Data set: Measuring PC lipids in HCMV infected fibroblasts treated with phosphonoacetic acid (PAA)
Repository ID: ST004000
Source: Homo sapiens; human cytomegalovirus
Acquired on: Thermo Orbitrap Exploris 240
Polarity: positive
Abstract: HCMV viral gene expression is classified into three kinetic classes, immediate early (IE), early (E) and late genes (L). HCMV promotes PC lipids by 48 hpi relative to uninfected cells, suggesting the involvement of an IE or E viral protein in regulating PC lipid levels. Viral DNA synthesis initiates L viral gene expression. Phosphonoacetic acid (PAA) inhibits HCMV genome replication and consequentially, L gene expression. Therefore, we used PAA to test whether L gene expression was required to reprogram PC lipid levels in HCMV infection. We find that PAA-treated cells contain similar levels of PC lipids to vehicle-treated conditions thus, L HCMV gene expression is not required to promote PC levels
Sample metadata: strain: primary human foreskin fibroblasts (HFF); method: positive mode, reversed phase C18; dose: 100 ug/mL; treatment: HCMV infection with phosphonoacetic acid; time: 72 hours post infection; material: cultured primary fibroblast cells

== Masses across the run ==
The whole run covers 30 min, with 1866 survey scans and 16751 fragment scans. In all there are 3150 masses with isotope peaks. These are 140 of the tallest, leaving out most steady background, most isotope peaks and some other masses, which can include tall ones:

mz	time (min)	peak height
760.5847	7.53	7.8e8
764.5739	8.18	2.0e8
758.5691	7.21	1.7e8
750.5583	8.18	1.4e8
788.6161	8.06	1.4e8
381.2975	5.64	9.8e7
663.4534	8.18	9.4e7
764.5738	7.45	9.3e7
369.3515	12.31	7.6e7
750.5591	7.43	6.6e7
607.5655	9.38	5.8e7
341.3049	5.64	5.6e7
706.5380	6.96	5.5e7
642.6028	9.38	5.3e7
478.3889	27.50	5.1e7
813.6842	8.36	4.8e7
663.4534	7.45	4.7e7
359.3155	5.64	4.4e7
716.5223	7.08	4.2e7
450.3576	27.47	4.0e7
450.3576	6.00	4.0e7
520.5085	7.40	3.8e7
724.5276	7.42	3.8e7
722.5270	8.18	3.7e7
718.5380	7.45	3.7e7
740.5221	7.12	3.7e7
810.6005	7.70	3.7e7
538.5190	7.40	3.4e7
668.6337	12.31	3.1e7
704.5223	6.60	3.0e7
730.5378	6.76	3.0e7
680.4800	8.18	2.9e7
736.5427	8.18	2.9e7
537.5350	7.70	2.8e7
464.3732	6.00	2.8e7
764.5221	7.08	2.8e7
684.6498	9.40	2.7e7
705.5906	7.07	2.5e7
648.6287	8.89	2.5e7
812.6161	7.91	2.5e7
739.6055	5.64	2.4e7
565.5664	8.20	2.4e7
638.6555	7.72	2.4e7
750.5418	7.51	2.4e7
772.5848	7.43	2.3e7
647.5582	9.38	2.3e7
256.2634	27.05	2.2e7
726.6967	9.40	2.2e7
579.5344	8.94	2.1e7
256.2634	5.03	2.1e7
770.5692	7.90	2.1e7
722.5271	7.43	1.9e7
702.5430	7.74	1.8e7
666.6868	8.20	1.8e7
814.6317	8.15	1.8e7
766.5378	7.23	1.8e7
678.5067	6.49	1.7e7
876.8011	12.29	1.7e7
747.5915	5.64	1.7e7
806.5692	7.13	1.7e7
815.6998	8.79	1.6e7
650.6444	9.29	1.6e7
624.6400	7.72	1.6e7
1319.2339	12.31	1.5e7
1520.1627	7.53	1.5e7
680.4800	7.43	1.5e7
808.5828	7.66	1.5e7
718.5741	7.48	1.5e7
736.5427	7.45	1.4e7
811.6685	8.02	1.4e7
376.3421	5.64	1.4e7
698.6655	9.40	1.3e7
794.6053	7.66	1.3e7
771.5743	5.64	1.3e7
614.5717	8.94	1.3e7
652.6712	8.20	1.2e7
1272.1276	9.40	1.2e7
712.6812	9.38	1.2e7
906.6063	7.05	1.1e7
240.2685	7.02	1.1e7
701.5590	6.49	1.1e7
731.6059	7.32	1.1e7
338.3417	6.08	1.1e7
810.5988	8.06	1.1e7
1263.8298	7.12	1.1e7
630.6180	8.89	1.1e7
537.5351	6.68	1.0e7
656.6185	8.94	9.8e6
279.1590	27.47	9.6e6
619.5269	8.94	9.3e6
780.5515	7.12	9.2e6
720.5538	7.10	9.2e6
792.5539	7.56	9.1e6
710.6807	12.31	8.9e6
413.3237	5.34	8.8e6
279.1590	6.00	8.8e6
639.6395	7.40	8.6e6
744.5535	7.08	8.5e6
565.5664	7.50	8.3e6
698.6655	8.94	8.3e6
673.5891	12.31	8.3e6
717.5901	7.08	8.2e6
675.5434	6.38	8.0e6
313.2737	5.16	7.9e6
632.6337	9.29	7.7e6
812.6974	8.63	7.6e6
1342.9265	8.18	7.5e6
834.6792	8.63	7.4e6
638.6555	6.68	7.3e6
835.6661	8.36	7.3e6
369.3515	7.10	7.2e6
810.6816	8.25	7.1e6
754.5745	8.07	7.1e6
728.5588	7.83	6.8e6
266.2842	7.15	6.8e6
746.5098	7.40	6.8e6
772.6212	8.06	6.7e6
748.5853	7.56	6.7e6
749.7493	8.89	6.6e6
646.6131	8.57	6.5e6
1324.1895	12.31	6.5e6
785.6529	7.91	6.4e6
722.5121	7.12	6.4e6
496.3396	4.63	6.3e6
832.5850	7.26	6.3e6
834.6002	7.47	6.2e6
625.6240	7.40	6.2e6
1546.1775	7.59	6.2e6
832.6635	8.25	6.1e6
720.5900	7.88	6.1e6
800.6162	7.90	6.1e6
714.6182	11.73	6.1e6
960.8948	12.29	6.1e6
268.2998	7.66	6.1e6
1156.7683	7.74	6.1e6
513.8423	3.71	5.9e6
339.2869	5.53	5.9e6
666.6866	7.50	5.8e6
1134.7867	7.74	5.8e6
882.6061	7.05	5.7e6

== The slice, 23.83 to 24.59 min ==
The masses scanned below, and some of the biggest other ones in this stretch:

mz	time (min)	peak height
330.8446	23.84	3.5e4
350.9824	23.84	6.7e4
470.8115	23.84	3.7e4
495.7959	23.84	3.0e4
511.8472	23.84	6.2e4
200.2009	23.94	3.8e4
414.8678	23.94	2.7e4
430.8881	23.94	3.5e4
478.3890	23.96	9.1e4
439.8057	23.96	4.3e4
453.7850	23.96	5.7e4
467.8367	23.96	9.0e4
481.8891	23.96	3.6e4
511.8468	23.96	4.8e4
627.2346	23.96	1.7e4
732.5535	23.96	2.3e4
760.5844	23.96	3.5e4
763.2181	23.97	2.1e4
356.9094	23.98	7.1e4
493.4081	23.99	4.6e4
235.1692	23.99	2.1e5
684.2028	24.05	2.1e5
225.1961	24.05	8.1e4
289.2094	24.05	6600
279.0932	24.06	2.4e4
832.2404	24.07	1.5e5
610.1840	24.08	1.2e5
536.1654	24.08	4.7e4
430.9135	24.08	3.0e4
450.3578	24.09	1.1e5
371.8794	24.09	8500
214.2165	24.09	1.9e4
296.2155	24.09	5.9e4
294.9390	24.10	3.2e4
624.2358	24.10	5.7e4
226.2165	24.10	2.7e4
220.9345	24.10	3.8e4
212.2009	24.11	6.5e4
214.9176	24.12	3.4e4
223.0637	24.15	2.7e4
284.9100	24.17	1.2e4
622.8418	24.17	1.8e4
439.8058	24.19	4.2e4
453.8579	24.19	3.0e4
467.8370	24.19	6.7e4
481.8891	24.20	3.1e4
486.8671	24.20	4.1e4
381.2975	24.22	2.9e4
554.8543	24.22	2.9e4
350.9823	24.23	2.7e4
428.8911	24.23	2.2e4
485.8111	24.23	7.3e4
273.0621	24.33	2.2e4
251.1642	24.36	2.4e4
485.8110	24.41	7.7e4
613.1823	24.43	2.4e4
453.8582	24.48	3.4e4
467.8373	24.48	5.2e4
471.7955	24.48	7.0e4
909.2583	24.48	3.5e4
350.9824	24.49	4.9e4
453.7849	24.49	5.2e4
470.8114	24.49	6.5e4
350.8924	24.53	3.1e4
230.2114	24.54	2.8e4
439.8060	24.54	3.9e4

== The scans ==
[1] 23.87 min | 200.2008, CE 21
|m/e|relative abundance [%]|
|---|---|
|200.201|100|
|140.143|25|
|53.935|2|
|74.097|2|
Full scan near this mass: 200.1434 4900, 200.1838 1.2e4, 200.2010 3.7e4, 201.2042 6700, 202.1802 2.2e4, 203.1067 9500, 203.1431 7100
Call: The ion is C12H26NO+. Estimated probability 0.98.
Peaks:
  74.097: C4H12N+
  140.143: C9H18N+ (C3H8O lost)
  200.201: C12H26NO+ precursor

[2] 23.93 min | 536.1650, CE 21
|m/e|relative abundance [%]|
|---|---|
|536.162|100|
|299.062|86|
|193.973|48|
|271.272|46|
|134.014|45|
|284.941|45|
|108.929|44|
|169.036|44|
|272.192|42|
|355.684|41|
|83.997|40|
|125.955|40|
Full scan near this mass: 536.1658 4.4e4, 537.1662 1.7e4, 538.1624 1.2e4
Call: Likely siloxane background ion. This scan alone may not settle the call. Estimated probability 0.93.

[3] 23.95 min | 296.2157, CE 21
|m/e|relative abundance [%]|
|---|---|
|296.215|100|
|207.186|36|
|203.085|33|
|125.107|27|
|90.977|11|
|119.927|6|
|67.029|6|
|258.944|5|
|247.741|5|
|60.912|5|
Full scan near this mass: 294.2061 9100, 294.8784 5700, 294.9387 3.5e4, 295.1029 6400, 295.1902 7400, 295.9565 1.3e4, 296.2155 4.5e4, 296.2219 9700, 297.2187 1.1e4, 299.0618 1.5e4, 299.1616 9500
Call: Unknown.

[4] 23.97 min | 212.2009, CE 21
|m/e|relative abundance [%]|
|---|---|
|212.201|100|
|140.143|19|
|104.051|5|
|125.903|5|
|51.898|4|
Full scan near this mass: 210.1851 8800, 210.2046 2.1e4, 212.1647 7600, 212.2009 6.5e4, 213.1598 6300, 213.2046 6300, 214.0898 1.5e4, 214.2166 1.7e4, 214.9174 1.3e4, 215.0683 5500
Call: The ion is C13H26NO+. Estimated probability 0.90.
Peaks:
  140.143: C9H18N+ (C4H8O lost)
  212.201: C13H26NO+ precursor

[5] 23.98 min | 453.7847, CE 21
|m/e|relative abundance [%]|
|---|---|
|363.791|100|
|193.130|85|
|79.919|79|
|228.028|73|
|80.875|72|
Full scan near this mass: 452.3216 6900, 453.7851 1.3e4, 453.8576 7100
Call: Likely inorganic or metal-containing ion. Estimated probability 0.65.

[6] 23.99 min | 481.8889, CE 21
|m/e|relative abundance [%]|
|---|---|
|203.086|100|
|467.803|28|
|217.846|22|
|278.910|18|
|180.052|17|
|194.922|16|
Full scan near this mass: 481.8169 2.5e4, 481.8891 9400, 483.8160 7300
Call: Likely inorganic or metal-containing ion. This scan alone may not settle the call. Estimated probability 0.78. The spectrum may be mixed.

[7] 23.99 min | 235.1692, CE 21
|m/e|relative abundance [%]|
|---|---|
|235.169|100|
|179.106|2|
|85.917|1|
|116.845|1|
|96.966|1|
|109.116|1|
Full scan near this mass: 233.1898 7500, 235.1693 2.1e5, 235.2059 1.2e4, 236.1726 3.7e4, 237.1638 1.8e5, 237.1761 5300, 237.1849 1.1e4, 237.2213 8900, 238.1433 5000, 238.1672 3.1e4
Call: Ion formula probably C15H23O2+.

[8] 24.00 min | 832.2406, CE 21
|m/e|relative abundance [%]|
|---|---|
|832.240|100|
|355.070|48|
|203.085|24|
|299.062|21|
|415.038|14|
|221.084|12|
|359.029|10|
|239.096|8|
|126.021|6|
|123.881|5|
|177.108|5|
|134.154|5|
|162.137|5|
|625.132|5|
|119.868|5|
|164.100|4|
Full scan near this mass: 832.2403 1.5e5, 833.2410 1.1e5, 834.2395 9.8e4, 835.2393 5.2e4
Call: Likely siloxane background ion. Estimated probability 0.95.

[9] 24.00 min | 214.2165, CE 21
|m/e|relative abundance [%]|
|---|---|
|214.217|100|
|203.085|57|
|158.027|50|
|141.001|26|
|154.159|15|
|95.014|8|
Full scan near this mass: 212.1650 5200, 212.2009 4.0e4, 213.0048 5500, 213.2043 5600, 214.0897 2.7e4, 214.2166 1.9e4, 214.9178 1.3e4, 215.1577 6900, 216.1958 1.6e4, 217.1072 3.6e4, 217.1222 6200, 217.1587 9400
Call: Ion formula probably C13H28NO+. The call may need more than this one scan. The spectrum may be mixed.

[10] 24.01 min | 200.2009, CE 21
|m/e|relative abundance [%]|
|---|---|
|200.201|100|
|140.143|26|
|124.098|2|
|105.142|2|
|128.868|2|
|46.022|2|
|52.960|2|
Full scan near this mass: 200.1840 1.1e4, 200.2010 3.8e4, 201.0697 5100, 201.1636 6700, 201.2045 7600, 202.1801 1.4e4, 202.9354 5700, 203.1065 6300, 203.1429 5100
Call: C12H26NO+; most likely C12H25NO as [M+H]+. No structure assigned. Estimated probability 0.74.
Peaks:
  140.143: C9H18N+ (C3H8O lost)
  200.201: C12H26NO+ precursor

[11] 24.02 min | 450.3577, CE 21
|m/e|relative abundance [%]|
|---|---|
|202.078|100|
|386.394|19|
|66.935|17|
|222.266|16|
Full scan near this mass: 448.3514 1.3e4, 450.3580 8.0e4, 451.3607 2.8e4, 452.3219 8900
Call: Ion formula probably C27H48NO4+. This scan alone may not settle the call.

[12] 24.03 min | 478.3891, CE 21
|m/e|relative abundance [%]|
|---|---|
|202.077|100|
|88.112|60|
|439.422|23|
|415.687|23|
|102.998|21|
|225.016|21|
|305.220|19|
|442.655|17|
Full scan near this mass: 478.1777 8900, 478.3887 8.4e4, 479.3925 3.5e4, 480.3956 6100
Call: Ion formula probably C29H52NO4+.

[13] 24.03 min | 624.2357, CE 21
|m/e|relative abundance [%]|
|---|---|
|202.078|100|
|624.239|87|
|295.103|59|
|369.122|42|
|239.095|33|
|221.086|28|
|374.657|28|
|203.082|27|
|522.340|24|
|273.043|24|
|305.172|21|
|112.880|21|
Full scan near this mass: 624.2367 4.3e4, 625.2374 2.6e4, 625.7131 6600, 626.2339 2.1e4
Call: Candidate ion formulas, none certain: C30H37F3N3O6S+, score 0.26.

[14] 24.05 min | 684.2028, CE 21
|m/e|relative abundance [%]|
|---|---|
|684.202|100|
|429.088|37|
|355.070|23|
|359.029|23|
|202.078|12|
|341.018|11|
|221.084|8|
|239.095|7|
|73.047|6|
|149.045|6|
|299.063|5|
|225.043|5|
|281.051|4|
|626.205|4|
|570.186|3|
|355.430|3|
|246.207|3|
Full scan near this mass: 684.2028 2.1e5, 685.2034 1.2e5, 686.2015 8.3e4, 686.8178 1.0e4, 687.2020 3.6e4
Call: Likely siloxane background ion. Estimated probability 0.95.

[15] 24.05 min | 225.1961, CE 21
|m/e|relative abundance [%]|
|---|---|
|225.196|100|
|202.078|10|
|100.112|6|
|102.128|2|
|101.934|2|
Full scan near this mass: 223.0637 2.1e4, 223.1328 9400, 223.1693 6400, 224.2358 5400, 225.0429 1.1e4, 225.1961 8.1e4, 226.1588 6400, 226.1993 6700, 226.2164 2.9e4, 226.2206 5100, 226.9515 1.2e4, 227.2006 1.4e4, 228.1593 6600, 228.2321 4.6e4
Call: The ion is C13H25N2O+. This scan alone may not settle the call.

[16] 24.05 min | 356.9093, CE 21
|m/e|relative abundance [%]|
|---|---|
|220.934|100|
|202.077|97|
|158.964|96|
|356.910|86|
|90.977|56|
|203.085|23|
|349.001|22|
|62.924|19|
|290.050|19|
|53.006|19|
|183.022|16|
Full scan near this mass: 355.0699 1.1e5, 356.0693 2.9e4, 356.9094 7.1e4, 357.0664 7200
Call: Likely inorganic or metal-containing ion. Estimated probability 0.80.

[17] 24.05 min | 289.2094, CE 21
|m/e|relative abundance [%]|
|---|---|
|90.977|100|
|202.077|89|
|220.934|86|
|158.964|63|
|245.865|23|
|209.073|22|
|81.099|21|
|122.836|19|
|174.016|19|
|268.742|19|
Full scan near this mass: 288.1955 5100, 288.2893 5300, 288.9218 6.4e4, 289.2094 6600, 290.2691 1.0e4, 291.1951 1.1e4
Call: Likely inorganic or metal-containing ion. This scan alone may not settle the call. Estimated probability 0.78. The spectrum may be mixed.

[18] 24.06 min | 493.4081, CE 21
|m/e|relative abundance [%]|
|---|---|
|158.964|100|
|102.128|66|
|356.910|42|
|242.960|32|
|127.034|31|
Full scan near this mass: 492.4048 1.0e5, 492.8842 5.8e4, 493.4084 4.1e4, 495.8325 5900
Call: Ion formula probably C30H54NO4+. The selected precursor is its M+1 isotope peak. The spectrum may be mixed.

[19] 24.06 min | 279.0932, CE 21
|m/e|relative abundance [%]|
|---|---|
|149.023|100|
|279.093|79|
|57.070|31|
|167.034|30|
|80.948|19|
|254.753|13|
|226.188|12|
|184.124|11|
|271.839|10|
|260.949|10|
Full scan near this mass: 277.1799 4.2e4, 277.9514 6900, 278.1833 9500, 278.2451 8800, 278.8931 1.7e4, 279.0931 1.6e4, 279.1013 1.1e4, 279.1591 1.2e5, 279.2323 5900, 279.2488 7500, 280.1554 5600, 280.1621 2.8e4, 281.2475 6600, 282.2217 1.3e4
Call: Ion formula probably C18H16OP+. The call may need more than this one scan. Much of the strong signal is not assigned to this ion. The spectrum may be mixed.

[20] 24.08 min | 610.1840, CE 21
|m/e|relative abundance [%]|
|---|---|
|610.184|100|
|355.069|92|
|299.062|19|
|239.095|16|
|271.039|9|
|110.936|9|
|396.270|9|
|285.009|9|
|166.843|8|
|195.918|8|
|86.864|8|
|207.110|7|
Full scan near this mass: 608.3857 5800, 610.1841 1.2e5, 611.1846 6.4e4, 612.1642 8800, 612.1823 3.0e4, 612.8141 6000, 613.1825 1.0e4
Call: Likely siloxane background ion. This scan alone may not settle the call. Estimated probability 0.93.

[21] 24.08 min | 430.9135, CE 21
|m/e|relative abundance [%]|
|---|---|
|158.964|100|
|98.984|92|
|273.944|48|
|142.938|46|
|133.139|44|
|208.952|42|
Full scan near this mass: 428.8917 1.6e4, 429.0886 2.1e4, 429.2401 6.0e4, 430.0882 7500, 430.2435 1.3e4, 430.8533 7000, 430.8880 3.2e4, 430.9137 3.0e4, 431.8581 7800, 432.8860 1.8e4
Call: Likely salt cluster ion. Estimated probability 0.65. The spectrum may be mixed.

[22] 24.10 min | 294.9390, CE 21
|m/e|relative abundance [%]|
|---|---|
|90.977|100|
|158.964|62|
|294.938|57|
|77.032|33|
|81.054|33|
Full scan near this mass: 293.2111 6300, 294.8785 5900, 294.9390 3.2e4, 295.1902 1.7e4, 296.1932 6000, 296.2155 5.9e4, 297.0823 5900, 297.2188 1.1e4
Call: Likely salt cluster ion. Estimated probability 0.65.

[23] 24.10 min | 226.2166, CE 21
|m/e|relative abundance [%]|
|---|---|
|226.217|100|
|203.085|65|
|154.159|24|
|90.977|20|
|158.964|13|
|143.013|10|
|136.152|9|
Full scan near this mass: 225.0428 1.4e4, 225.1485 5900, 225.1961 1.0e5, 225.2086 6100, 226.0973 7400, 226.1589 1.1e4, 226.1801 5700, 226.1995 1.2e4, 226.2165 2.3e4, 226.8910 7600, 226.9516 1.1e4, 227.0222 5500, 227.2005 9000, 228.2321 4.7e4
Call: Ion formula probably C14H28NO+. This scan alone may not settle the call. The spectrum may be mixed.

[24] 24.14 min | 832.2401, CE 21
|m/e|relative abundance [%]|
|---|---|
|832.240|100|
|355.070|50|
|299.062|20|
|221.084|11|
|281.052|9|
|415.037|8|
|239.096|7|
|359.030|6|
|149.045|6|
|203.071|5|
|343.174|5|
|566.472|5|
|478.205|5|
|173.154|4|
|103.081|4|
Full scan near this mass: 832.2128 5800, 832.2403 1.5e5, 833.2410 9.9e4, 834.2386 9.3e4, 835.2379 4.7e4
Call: Unknown.

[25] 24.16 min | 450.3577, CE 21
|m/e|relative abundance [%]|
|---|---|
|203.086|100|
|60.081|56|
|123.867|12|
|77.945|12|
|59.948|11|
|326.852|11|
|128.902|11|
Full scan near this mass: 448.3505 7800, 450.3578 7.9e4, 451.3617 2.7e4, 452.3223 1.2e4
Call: Ion formula probably C27H48NO4+.

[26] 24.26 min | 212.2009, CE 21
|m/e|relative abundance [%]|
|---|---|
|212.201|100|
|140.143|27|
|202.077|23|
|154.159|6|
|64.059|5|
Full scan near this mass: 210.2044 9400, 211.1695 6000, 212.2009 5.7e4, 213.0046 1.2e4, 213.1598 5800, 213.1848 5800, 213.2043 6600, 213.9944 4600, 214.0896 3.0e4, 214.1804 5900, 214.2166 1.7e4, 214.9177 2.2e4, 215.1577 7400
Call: The ion is C13H26NO+. Estimated probability 0.98.
Peaks:
  140.143: C9H18N+ (C4H8O lost)
  154.159: C10H20N+ (C3H6O lost)
  212.201: C13H26NO+ precursor

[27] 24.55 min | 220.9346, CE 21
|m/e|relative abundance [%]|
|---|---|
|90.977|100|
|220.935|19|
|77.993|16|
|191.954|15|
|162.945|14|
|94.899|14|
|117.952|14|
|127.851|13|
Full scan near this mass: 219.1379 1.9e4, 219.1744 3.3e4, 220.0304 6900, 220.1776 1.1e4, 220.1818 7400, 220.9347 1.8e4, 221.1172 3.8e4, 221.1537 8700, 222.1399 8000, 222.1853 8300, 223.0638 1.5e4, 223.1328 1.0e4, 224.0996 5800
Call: Likely inorganic or metal-containing ion. Estimated probability 0.65. The spectrum may be mixed.

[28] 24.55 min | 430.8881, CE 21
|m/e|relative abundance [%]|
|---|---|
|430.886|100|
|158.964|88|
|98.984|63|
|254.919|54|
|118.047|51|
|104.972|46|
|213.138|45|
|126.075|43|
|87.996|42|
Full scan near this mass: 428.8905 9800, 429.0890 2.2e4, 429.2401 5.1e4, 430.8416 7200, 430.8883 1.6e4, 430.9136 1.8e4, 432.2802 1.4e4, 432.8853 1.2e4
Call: Likely inorganic or metal-containing ion. This scan alone may not settle the call. Estimated probability 0.78. The spectrum may be mixed.

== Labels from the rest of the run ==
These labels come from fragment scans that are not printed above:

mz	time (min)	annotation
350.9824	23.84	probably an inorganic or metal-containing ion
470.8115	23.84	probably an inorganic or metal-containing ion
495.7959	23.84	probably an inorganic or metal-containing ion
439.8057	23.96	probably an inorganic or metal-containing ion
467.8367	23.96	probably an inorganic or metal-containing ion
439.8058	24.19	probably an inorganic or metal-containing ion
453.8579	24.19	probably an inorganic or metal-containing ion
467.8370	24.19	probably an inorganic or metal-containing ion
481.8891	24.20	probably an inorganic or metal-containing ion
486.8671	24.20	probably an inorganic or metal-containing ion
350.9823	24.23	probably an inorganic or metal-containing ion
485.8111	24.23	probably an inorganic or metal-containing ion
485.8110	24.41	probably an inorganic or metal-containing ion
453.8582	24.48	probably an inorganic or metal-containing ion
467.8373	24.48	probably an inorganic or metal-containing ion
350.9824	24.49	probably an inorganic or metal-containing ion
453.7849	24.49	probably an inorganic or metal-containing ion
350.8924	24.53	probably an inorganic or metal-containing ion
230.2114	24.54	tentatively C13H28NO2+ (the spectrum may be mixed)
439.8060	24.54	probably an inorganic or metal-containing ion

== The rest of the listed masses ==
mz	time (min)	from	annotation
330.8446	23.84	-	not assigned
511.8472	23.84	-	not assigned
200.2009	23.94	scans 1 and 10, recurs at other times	probably C12H25NO [M+H]+ (perhaps background, or a peak's tail)
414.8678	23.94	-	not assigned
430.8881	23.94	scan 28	probably an inorganic or metal-containing ion
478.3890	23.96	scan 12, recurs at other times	tentatively C29H52NO4+ (perhaps background, or a peak's tail)
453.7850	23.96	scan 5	probably an inorganic or metal-containing ion
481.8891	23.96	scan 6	probably an inorganic or metal-containing ion
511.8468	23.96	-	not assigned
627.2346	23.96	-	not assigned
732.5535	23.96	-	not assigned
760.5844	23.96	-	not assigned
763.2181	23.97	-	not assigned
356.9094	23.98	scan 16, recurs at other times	probably an inorganic or metal-containing ion (perhaps background, or a peak's tail)
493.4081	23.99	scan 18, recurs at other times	perhaps an isotope peak of C30H54NO4+ (perhaps background, or a peak's tail)
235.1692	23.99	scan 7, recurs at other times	tentatively C15H23O2+ (perhaps background, or a peak's tail)
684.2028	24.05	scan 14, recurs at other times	probably a siloxane background ion (perhaps background, or a peak's tail)
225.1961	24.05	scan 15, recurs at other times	probably C13H25N2O+ (perhaps background, or a peak's tail)
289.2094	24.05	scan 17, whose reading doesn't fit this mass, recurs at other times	not assigned (perhaps background, or a peak's tail)
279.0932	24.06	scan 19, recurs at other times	tentatively C18H16OP+ (the spectrum may be mixed) (perhaps background, or a peak's tail)
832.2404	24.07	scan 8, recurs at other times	probably a siloxane background ion (perhaps background, or a peak's tail)
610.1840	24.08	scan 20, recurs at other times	probably a siloxane background ion (perhaps background, or a peak's tail)
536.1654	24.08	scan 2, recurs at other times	probably a siloxane background ion (perhaps background, or a peak's tail)
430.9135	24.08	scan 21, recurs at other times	probably a salt cluster ion (perhaps background, or a peak's tail)
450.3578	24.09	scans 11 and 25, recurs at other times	tentatively C27H48NO4+ (perhaps background, or a peak's tail)
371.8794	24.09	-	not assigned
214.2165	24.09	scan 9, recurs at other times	tentatively C13H28NO+ (the spectrum may be mixed) (perhaps background, or a peak's tail)
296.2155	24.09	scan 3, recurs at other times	not assigned (perhaps background, or a peak's tail)
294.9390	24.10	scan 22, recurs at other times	probably a salt cluster ion (perhaps background, or a peak's tail)
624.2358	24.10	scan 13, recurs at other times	not assigned (perhaps background, or a peak's tail)
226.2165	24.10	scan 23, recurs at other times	tentatively C14H28NO+ (the spectrum may be mixed) (perhaps background, or a peak's tail)
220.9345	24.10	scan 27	probably an inorganic or metal-containing ion
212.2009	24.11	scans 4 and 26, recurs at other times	C13H26NO+ (perhaps background, or a peak's tail)
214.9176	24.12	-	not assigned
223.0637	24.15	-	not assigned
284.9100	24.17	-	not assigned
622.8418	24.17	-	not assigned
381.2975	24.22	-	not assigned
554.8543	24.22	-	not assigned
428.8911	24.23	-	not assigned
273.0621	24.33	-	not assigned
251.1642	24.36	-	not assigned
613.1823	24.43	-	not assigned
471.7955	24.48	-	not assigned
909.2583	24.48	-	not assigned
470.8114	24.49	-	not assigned